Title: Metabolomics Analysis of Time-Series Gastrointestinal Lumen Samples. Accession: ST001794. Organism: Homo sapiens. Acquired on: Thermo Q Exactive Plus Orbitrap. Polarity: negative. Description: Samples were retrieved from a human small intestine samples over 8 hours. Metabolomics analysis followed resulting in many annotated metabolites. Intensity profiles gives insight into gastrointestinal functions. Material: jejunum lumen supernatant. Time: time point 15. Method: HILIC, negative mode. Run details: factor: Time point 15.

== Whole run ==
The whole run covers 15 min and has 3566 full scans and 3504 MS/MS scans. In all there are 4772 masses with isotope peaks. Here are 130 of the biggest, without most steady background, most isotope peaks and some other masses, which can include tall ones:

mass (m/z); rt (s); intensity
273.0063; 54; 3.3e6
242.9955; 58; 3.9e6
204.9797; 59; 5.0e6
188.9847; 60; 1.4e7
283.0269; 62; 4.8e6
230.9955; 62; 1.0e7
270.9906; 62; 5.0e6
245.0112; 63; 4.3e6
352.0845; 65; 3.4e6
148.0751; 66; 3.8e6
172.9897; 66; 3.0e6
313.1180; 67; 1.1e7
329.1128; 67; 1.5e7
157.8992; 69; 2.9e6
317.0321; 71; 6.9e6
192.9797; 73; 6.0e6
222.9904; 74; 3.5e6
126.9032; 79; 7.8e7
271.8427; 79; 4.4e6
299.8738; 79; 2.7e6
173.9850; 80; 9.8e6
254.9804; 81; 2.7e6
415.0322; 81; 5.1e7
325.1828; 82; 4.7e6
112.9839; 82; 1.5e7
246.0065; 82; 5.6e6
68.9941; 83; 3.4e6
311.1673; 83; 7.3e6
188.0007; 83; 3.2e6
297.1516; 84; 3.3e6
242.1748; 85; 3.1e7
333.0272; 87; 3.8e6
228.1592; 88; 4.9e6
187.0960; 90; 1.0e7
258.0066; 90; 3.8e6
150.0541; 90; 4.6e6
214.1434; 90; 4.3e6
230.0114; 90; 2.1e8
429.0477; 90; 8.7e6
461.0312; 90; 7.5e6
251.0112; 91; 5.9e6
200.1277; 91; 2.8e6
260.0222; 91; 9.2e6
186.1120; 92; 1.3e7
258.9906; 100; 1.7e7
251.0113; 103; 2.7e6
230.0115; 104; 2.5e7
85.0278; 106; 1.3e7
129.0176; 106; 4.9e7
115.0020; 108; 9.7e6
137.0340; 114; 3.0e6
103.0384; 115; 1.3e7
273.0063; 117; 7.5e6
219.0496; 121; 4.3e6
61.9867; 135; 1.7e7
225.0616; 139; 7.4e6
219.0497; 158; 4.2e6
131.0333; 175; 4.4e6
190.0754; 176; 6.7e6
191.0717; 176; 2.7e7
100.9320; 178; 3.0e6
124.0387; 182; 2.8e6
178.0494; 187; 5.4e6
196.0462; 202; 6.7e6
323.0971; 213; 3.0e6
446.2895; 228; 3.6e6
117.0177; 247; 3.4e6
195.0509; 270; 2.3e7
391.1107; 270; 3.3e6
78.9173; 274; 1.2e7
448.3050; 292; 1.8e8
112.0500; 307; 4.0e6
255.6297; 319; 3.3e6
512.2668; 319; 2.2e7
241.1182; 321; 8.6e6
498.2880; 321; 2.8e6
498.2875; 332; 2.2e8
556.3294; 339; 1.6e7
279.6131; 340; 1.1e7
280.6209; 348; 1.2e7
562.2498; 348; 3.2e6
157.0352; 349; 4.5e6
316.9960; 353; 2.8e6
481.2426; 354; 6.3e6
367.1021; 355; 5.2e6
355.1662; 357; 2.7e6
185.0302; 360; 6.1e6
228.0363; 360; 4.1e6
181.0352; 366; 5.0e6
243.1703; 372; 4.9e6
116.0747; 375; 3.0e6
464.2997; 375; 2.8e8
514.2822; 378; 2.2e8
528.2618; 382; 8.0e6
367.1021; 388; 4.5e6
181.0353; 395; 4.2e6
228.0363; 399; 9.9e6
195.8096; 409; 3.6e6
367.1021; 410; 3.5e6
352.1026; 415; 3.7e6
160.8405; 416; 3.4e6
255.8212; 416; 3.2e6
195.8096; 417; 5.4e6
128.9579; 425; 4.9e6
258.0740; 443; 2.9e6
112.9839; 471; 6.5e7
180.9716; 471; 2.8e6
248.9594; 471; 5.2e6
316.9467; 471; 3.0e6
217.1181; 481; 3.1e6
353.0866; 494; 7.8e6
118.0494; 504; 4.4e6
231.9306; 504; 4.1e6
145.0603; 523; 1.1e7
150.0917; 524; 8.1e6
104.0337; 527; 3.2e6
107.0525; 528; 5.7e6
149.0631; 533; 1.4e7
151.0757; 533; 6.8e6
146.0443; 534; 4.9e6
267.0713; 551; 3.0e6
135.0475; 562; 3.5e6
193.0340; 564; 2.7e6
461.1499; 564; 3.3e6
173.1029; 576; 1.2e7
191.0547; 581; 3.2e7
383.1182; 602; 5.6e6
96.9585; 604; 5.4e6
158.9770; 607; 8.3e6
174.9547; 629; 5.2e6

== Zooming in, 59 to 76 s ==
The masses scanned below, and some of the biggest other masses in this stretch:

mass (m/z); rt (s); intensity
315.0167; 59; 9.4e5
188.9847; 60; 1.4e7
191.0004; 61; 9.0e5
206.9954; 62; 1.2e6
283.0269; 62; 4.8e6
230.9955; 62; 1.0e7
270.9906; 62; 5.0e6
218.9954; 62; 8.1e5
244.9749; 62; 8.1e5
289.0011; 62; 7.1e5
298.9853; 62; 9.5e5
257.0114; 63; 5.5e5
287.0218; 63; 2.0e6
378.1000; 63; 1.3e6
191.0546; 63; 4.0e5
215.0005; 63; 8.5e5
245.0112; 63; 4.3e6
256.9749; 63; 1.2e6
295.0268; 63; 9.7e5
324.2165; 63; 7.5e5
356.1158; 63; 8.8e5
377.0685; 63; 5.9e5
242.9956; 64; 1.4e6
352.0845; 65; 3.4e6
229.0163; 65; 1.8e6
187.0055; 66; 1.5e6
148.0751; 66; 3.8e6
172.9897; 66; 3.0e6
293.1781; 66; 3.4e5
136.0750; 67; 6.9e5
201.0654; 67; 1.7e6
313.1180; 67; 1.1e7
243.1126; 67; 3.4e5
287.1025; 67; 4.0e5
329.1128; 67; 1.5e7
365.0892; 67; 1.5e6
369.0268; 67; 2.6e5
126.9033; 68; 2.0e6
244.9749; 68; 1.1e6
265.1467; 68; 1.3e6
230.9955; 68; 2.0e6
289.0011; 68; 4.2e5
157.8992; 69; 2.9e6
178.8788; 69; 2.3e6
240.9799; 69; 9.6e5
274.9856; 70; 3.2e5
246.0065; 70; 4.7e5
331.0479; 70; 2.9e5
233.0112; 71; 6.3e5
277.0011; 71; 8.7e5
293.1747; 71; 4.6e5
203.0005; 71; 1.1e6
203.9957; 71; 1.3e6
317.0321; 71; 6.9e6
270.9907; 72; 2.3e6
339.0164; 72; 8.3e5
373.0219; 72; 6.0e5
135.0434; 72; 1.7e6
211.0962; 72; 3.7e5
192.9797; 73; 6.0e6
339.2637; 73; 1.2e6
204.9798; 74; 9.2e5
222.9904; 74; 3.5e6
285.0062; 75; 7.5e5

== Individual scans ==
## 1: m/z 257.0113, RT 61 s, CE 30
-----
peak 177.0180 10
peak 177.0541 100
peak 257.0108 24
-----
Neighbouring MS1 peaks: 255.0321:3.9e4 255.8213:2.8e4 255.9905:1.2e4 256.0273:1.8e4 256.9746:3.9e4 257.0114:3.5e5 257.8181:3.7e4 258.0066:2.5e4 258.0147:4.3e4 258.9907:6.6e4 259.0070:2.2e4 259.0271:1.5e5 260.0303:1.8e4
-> C10H9O6S-; most likely C10H10O6S as [M-H]-. No structure assigned. Confidence 0.84.
Annotated peaks:
  257.0108: precursor
  177.0541: C10H9O3-
  177.0180: C9H5O4-

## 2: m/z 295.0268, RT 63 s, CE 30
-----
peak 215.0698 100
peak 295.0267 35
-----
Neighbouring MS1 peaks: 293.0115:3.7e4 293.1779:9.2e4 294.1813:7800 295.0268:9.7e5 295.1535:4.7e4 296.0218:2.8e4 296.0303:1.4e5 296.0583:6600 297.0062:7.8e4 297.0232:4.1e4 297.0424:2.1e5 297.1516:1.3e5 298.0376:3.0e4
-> C13H11O6S-; most likely C13H12O6S as [M-H]-. No structure assigned. Confidence 0.84.
Annotated peaks:
  295.0267: precursor
  215.0698: C13H11O3-

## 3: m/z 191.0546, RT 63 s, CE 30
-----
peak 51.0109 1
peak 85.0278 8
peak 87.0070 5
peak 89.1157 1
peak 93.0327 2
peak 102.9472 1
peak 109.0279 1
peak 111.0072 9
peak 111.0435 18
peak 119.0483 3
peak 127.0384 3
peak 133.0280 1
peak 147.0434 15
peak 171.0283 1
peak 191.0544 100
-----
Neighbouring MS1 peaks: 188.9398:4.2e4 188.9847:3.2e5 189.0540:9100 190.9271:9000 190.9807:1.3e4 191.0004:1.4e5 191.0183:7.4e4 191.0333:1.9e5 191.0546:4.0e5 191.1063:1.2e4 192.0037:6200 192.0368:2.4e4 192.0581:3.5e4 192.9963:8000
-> Likely Quinic acid, O=C(O)C1(O)CC(O)C(O)C(O)C1 (C7H12O6, [M-H]-). A better scan would help confirm this. Confidence 0.74. The spectrum may be mixed.
Annotated peaks:
  191.0544: precursor
  127.0384: C6H7O3-
  111.0435: C6H7O2-
  111.0072: C5H3O3-
  109.0279: C6H5O2-
  93.0327: C6H5O-
  87.0070: C3H3O3-
  85.0278: C4H5O2-
Possible structures for C7H12O6 [M-H]- (probability):
  Quinic acid, O=C(O)C1(O)CC(O)C(O)C(O)C1: 0.74
  not listed: 0.26

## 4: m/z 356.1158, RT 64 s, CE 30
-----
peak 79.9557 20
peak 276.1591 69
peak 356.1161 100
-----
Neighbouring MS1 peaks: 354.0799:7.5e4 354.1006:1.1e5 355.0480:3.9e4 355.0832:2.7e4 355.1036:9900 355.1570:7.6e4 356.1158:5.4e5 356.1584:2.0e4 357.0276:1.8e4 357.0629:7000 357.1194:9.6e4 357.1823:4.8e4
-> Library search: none. Candidate ion formulas, none certain: C16H22NO6S-, score 0.82. The first would be C16H23NO6S as [M-H]-.

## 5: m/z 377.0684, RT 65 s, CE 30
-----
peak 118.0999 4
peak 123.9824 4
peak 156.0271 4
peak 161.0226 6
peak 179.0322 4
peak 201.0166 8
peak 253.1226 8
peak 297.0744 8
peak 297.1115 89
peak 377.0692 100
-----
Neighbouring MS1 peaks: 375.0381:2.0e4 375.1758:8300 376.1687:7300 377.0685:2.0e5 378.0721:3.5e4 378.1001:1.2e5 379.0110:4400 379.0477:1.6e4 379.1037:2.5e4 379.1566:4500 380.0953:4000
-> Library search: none. Candidate ion formulas, none certain: C18H17O7S-, score 0.47.

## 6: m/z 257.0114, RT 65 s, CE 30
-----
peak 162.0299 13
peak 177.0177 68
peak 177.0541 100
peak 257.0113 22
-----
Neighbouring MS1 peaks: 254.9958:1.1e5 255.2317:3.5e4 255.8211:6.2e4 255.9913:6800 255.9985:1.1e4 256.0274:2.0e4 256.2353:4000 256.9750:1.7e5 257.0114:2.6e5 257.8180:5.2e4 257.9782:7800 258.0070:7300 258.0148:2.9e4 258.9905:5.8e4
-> C10H9O6S-; most likely C10H10O6S as [M-H]-. No structure assigned. Confidence 0.78.
Annotated peaks:
  257.0113: precursor
  177.0541: C10H9O3-
  177.0177: C9H5O4-
  162.0299: C9H6O3-•

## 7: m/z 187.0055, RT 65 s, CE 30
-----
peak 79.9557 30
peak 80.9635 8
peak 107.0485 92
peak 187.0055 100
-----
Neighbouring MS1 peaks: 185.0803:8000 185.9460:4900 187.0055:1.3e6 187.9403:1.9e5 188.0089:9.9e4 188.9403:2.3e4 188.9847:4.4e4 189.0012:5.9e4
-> C7H7O4S-; most likely C7H8O4S as [M-H]-. No structure assigned. Confidence 1.00. Likely class: Organic sulfuric acids and derivatives.
Annotated peaks:
  187.0055: precursor
  107.0485: C7H7O-
  80.9635: HO3S-
Possible structures for C7H8O4S [M-H]- (probability):
  p-Cresol sulfate, Cc1ccc(OS(=O)(=O)O)cc1: 0.37
  o-cresol sulfate, Cc1ccccc1OS(=O)(=O)O: 0.05
  not listed: 0.58

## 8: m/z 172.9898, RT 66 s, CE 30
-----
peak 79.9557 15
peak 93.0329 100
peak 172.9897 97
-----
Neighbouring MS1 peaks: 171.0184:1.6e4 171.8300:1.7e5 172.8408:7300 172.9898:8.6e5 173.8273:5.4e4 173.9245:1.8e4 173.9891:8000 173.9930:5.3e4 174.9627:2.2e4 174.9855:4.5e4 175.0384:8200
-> C6H6O4S, seen as [M-H]-; assigned to Phenylsulfate, O=S(=O)(O)Oc1ccccc1. Confidence 0.91. Likely class: Organic sulfuric acids and derivatives.
Annotated peaks:
  172.9897: precursor
  93.0329: C6H5O- (piece *Oc1ccccc1)
Possible structures for C6H6O4S [M-H]- (probability):
  Phenylsulfate, O=S(=O)(O)Oc1ccccc1: 0.91
  not listed: 0.09

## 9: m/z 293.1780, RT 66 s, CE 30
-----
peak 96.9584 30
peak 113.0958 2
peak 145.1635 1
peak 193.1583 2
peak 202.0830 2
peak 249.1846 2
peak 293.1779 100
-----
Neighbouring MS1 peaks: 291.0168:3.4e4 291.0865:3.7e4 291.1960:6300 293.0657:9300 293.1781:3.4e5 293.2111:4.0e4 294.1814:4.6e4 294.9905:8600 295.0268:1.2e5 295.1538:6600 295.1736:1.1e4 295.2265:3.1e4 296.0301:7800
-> C14H29O4S-; most likely C14H30O4S as [M-H]-. No structure assigned. Confidence 0.97.
Annotated peaks:
  293.1779: precursor
  193.1583: C13H21O-
  113.0958: C7H13O-
  96.9584: HO4S-
Possible structures for C14H30O4S [M-H]- (probability):
  sodium-tetradecyl-sulfate, CCCCC(CC)CCC(CC(C)C)OS(=O)(=O)O: 0.43
  Myristyl sulfate, CCCCCCCCCCCCCCOS(=O)(=O)O: 0.31
  not listed: 0.26

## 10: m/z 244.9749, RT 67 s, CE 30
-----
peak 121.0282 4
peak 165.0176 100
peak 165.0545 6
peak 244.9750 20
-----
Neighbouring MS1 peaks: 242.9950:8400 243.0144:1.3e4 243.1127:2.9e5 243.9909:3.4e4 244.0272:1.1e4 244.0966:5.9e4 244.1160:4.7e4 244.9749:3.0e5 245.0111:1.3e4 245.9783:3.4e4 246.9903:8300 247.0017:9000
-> C8H5O7S-; most likely C8H6O7S as [M-H]-. No structure assigned. Confidence 1.00.
Annotated peaks:
  244.9750: precursor
  165.0176: C8H5O4-
Possible structures for C8H6O7S [M-H]- (probability):
  3-sulfooxycarbonylbenzoic acid, O=C(O)c1cccc(C(=O)OS(=O)(=O)O)c1: 0.06
  O=Cc1cc(OS(=O)(=O)O)cc(C(=O)O)c1 (in silico): 0.04
  4-sulfooxycarbonylbenzoic acid, O=C(O)c1ccc(C(=O)OS(=O)(=O)O)cc1: 0.03
  O=Cc1ccc(OS(=O)(=O)O)c(C(=O)O)c1 (in silico): 0.03
  not listed: 0.84

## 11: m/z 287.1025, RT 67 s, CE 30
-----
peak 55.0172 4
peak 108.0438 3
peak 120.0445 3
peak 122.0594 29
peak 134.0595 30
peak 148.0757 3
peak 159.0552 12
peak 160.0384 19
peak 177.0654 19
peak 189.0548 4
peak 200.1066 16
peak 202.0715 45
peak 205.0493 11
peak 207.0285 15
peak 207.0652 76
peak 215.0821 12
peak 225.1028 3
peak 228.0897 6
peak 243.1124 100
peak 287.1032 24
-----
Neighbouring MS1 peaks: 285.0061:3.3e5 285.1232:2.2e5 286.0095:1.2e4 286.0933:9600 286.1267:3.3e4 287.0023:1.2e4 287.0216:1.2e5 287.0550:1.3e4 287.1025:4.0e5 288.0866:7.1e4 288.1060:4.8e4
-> Tentative composition C15H15N2O4-. Confidence 0.76.
Annotated peaks:
  287.1032: precursor
  243.1124: C14H15N2O2-
  207.0652: C11H11O4-
  205.0493: C11H9O4-
  200.1066: C13H14NO-
  177.0654: C9H9N2O2-
  160.0384: C9H6NO2-
  159.0552: C9H7N2O-
  134.0595: C8H8NO-
  122.0594: C7H8NO-

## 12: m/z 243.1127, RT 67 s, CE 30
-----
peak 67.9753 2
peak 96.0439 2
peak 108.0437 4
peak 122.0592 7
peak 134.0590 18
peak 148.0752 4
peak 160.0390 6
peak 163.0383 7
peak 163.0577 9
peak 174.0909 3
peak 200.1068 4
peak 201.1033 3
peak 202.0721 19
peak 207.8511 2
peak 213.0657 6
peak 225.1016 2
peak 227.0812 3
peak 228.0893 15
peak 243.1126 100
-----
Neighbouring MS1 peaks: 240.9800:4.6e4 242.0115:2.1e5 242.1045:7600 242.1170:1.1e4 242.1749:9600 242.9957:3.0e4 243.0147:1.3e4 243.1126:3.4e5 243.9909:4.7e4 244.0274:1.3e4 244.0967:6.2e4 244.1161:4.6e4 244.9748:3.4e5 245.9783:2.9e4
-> Composition C14H15N2O2-; not identified further. Confidence 0.99.
Annotated peaks:
  243.1126: precursor
  228.0893: C13H12N2O2-•
  227.0812: C13H11N2O2-
  225.1016: C14H13N2O-
  213.0657: C12H9N2O2-
  202.0721: C11H10N2O2-•
  200.1068: C13H14NO-
  174.0909: C11H12NO-
  160.0390: C9H6NO2-
  148.0752: C9H10NO-
  134.0590: C8H8NO-
  122.0592: C7H8NO-
  108.0437: C6H6NO-
  96.0439: C5H6NO-

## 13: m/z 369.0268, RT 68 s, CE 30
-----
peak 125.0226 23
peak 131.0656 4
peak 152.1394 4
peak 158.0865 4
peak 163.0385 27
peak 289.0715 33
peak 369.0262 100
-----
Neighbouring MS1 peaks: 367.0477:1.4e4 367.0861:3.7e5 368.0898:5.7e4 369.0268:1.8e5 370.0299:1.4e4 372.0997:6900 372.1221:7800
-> Tentative composition C15H13O9S-. Another ion of the same compound would help confirm this. Confidence 0.72.
Annotated peaks:
  369.0262: precursor
  163.0385: C9H7O3-
  125.0226: C6H5O3-

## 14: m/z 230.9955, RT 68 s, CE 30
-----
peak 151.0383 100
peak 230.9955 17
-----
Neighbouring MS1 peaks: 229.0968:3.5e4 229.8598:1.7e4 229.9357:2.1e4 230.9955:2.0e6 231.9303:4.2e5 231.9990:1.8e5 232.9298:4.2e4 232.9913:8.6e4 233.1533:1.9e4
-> C8H7O6S-; most likely C8H8O6S as [M-H]-. No structure assigned. Confidence 1.00.
Annotated peaks:
  230.9955: precursor
  151.0383: C8H7O3-

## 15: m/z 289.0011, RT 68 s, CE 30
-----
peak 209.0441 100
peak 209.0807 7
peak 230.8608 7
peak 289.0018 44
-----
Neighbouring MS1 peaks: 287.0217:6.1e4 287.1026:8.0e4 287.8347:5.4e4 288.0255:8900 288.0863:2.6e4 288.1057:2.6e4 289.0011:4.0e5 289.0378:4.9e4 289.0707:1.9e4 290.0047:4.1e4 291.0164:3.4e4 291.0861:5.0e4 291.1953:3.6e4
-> C10H9O8S-; most likely C10H10O8S as [M-H]-. No structure assigned. Confidence 0.99.
Annotated peaks:
  289.0018: precursor
  209.0441: C10H9O5-

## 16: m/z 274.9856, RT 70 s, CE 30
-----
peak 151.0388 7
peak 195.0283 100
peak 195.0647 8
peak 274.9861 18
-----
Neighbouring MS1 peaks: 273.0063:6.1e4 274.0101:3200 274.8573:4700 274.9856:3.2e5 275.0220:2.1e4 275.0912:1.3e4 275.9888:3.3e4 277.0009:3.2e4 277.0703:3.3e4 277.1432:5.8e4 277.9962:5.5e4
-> C9H7O8S-; most likely C9H8O8S as [M-H]-. No structure assigned. Confidence 1.00.
Annotated peaks:
  274.9861: precursor
  195.0283: C9H7O5-
  151.0388: C8H7O3-
Possible structures for C9H8O8S [M-H]- (probability):
  3-[4-hydroxy-3-(sulfooxy)phenyl]-2-oxopropanoic acid, O=C(O)C(=O)Cc1ccc(O)c(OS(=O)(=O)O)c1: 0.13
  3-(4,5-dihydroxy-2-sulfooxyphenyl)prop-2-enoic acid, O=C(O)C=Cc1cc(O)c(O)cc1OS(=O)(=O)O: 0.03
  not listed: 0.84

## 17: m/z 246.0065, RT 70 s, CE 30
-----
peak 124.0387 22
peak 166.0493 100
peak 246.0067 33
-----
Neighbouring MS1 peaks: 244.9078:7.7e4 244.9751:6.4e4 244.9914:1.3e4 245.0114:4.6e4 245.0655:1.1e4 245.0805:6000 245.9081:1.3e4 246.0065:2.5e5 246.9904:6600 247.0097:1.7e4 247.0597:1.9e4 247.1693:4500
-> C8H8NO6S-; most likely C8H9NO6S as [M-H]-. No structure assigned. Confidence 1.00. Likely class: Organic sulfuric acids and derivatives.
Annotated peaks:
  246.0067: precursor
  166.0493: C8H8NO3-
  124.0387: C6H6NO2-

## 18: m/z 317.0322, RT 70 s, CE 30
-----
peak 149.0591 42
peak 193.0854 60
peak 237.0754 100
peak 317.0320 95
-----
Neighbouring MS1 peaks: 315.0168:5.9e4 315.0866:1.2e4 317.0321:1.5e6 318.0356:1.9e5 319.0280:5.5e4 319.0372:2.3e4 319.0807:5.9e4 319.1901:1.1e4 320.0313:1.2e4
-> C12H13O8S-; most likely C12H14O8S as [M-H]-. No structure assigned. Confidence 0.99.
Annotated peaks:
  317.0320: precursor
  237.0754: C12H13O5-
  193.0854: C11H13O3-
  149.0591: C9H9O2-

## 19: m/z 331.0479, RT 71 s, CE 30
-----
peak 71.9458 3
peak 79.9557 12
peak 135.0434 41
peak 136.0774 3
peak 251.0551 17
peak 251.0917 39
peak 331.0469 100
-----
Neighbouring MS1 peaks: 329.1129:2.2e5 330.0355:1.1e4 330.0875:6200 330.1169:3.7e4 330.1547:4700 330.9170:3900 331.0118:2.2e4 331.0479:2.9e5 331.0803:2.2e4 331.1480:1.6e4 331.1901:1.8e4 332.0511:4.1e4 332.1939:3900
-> Composition C13H15O8S-; not identified further. Another ion of the same compound would help confirm this.

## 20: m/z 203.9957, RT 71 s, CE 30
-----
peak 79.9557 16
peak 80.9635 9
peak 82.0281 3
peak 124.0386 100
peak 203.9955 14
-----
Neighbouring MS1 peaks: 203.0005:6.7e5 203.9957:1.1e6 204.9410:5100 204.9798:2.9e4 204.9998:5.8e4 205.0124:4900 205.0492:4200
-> C6H6NO5S-; most likely C6H7NO5S as [M-H]-. No structure assigned. Confidence 1.00. Likely class: Organic sulfuric acids and derivatives.
Annotated peaks:
  203.9955: precursor
  124.0386: C6H6NO2-
  80.9635: HO3S-
Possible structures for C6H7NO5S [M-H]- (probability):
  (3-amino-5-hydroxyphenyl) hydrogen sulfate, Nc1cc(O)cc(OS(=O)(=O)O)c1: 0.10
  not listed: 0.90

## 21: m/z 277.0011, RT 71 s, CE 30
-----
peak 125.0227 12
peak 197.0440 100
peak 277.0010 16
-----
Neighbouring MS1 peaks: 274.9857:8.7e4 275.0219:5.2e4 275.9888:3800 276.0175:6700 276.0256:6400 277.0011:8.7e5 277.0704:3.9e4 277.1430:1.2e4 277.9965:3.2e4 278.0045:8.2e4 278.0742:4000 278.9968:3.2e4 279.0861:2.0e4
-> C9H9O8S-; most likely C9H10O8S as [M-H]-. No structure assigned. Confidence 0.74.
Annotated peaks:
  277.0010: precursor
  197.0440: C9H9O5-
  125.0227: C6H5O3-

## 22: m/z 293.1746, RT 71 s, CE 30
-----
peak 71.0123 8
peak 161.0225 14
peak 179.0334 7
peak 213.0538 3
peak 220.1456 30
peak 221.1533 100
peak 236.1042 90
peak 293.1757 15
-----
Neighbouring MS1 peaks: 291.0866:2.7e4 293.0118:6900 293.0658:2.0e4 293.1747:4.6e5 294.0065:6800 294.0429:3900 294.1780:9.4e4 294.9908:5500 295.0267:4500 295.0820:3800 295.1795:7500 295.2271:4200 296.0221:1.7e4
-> Composition C17H25O4-; not identified further. Confidence 1.00.
Annotated peaks:
  293.1757: precursor
  236.1042: C13H16O4-•
  221.1533: C14H21O2-
  220.1456: C14H20O2-•
  179.0334: C9H7O4-
  161.0225: C9H5O3-
  71.0123: C3H3O2-

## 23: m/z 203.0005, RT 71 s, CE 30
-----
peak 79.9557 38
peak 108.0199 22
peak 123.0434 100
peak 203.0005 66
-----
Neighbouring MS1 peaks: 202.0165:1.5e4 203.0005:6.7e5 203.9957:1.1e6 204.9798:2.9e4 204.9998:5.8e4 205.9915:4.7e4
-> C7H7O5S-; most likely C7H8O5S as [M-H]-. No structure assigned. Confidence 0.99. Likely class: Organic sulfuric acids and derivatives.
Annotated peaks:
  203.0005: precursor
  123.0434: C7H7O2-
  108.0199: C6H4O2-•
Possible structures for C7H8O5S [M-H]- (probability):
  2-Methoxyphenol sulfate, COc1ccccc1OS(=O)(=O)O: 0.26
  3-Methoxyphenol sulfate, COc1cccc(OS(=O)(=O)O)c1: 0.07
  not listed: 0.67

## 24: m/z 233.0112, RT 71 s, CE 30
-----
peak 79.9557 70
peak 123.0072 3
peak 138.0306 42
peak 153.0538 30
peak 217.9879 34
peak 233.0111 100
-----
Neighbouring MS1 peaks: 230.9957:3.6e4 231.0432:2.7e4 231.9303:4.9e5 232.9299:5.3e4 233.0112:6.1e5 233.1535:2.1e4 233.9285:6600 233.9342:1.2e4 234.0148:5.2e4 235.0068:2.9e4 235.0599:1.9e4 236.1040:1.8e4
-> C8H9O6S-; most likely C8H10O6S as [M-H]-. No structure assigned. Confidence 0.97. Likely class: Organic sulfuric acids and derivatives.
Annotated peaks:
  233.0111: precursor
  217.9879: C7H6O6S-•
  153.0538: C8H9O3-
  138.0306: C7H6O3-•
Possible structures for C8H10O6S [M-H]- (probability):
  (2,6-dimethoxyphenyl)oxidanesulfonic acid, COc1cccc(OC)c1OS(=O)(=O)O: 0.19
  (2,3-dimethoxyphenyl) hydrogen sulfate, COc1cccc(OS(=O)(=O)O)c1OC: 0.10
  not listed: 0.71

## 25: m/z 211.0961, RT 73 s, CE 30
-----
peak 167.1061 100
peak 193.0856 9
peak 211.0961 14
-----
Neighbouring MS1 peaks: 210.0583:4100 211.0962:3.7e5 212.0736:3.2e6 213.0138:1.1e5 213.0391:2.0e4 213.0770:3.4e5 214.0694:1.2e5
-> Tentative composition C11H15O4-. Confidence 0.63.
Annotated peaks:
  211.0961: precursor
  193.0856: C11H13O3-
  167.1061: C10H15O2-
Possible structures for C11H16O4 [M-H]- (probability):
  Methylenolactocin, C=C1C(=O)OC(CCCCC)C1C(=O)O: 0.16
  4-pentyl-3,3a,4,6a-tetrahydrofuro[2,3-c]furan-2,6-dione, CCCCCC1OC(=O)C2OC(=O)CC12: 0.07
  not listed: 0.77

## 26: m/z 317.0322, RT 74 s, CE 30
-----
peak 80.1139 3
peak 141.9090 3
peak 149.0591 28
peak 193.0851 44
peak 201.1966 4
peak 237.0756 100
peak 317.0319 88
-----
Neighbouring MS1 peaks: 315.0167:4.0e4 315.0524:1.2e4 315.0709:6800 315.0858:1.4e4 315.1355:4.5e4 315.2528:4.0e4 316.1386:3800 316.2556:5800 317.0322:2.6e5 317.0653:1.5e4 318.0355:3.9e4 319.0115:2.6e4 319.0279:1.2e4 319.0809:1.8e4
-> Composition C12H13O8S-; not identified further. Confidence 0.99.
Annotated peaks:
  317.0319: precursor
  237.0756: C12H13O5-
  193.0851: C11H13O3-
  149.0591: C9H9O2-

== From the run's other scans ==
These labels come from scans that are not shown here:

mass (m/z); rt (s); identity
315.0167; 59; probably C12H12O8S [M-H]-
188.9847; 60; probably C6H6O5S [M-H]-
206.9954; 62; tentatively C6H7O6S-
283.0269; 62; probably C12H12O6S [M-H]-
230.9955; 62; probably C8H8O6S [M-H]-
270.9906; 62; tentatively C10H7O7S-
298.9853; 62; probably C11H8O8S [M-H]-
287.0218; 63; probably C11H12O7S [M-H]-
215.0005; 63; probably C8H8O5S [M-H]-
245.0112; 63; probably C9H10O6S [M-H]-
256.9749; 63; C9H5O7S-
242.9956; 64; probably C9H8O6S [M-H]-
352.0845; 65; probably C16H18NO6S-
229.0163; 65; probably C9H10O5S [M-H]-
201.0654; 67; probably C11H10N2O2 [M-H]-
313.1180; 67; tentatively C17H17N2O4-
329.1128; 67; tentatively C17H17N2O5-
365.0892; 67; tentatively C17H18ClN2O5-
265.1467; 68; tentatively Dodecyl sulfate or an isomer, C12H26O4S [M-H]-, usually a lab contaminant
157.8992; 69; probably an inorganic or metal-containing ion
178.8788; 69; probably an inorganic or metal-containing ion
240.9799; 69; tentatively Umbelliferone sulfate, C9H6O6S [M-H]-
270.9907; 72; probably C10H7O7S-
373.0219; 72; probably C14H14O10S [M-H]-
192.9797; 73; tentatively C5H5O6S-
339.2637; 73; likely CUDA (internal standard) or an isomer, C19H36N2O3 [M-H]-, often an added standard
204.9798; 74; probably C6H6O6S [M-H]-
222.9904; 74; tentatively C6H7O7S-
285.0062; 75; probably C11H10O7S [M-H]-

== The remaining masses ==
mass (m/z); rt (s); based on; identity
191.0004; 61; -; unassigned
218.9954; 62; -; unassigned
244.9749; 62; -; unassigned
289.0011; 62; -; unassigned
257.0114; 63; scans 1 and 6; probably C10H10O6S [M-H]-
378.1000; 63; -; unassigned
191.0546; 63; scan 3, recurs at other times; likely Quinic acid, C7H12O6 [M-H]- (the spectrum may be mixed) (perhaps background, or a peak's tail)
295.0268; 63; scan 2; probably C13H12O6S [M-H]-
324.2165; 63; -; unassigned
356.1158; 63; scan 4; unassigned
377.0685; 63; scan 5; unassigned
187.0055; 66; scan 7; probably C7H8O4S [M-H]-
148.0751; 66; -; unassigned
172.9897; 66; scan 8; Phenylsulfate, C6H6O4S [M-H]-
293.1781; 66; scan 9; probably C14H30O4S [M-H]-
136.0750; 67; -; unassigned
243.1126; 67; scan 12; C14H15N2O2-
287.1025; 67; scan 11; tentatively C15H15N2O4-
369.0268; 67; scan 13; tentatively C15H13O9S-
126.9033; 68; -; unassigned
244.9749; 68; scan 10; probably C8H6O7S [M-H]-
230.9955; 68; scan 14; probably C8H8O6S [M-H]-
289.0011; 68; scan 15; probably C10H10O8S [M-H]-
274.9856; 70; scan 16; probably C9H8O8S [M-H]-
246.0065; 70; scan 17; probably C8H9NO6S [M-H]-
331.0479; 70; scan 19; probably C13H15O8S-
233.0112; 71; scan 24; probably C8H10O6S [M-H]-
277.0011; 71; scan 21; probably C9H10O8S [M-H]-
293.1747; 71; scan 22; C17H25O4-
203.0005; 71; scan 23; probably C7H8O5S [M-H]-
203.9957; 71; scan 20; probably C6H7NO5S [M-H]-
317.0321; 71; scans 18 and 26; probably C12H14O8S [M-H]-
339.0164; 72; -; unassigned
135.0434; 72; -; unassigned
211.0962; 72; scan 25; tentatively C11H15O4-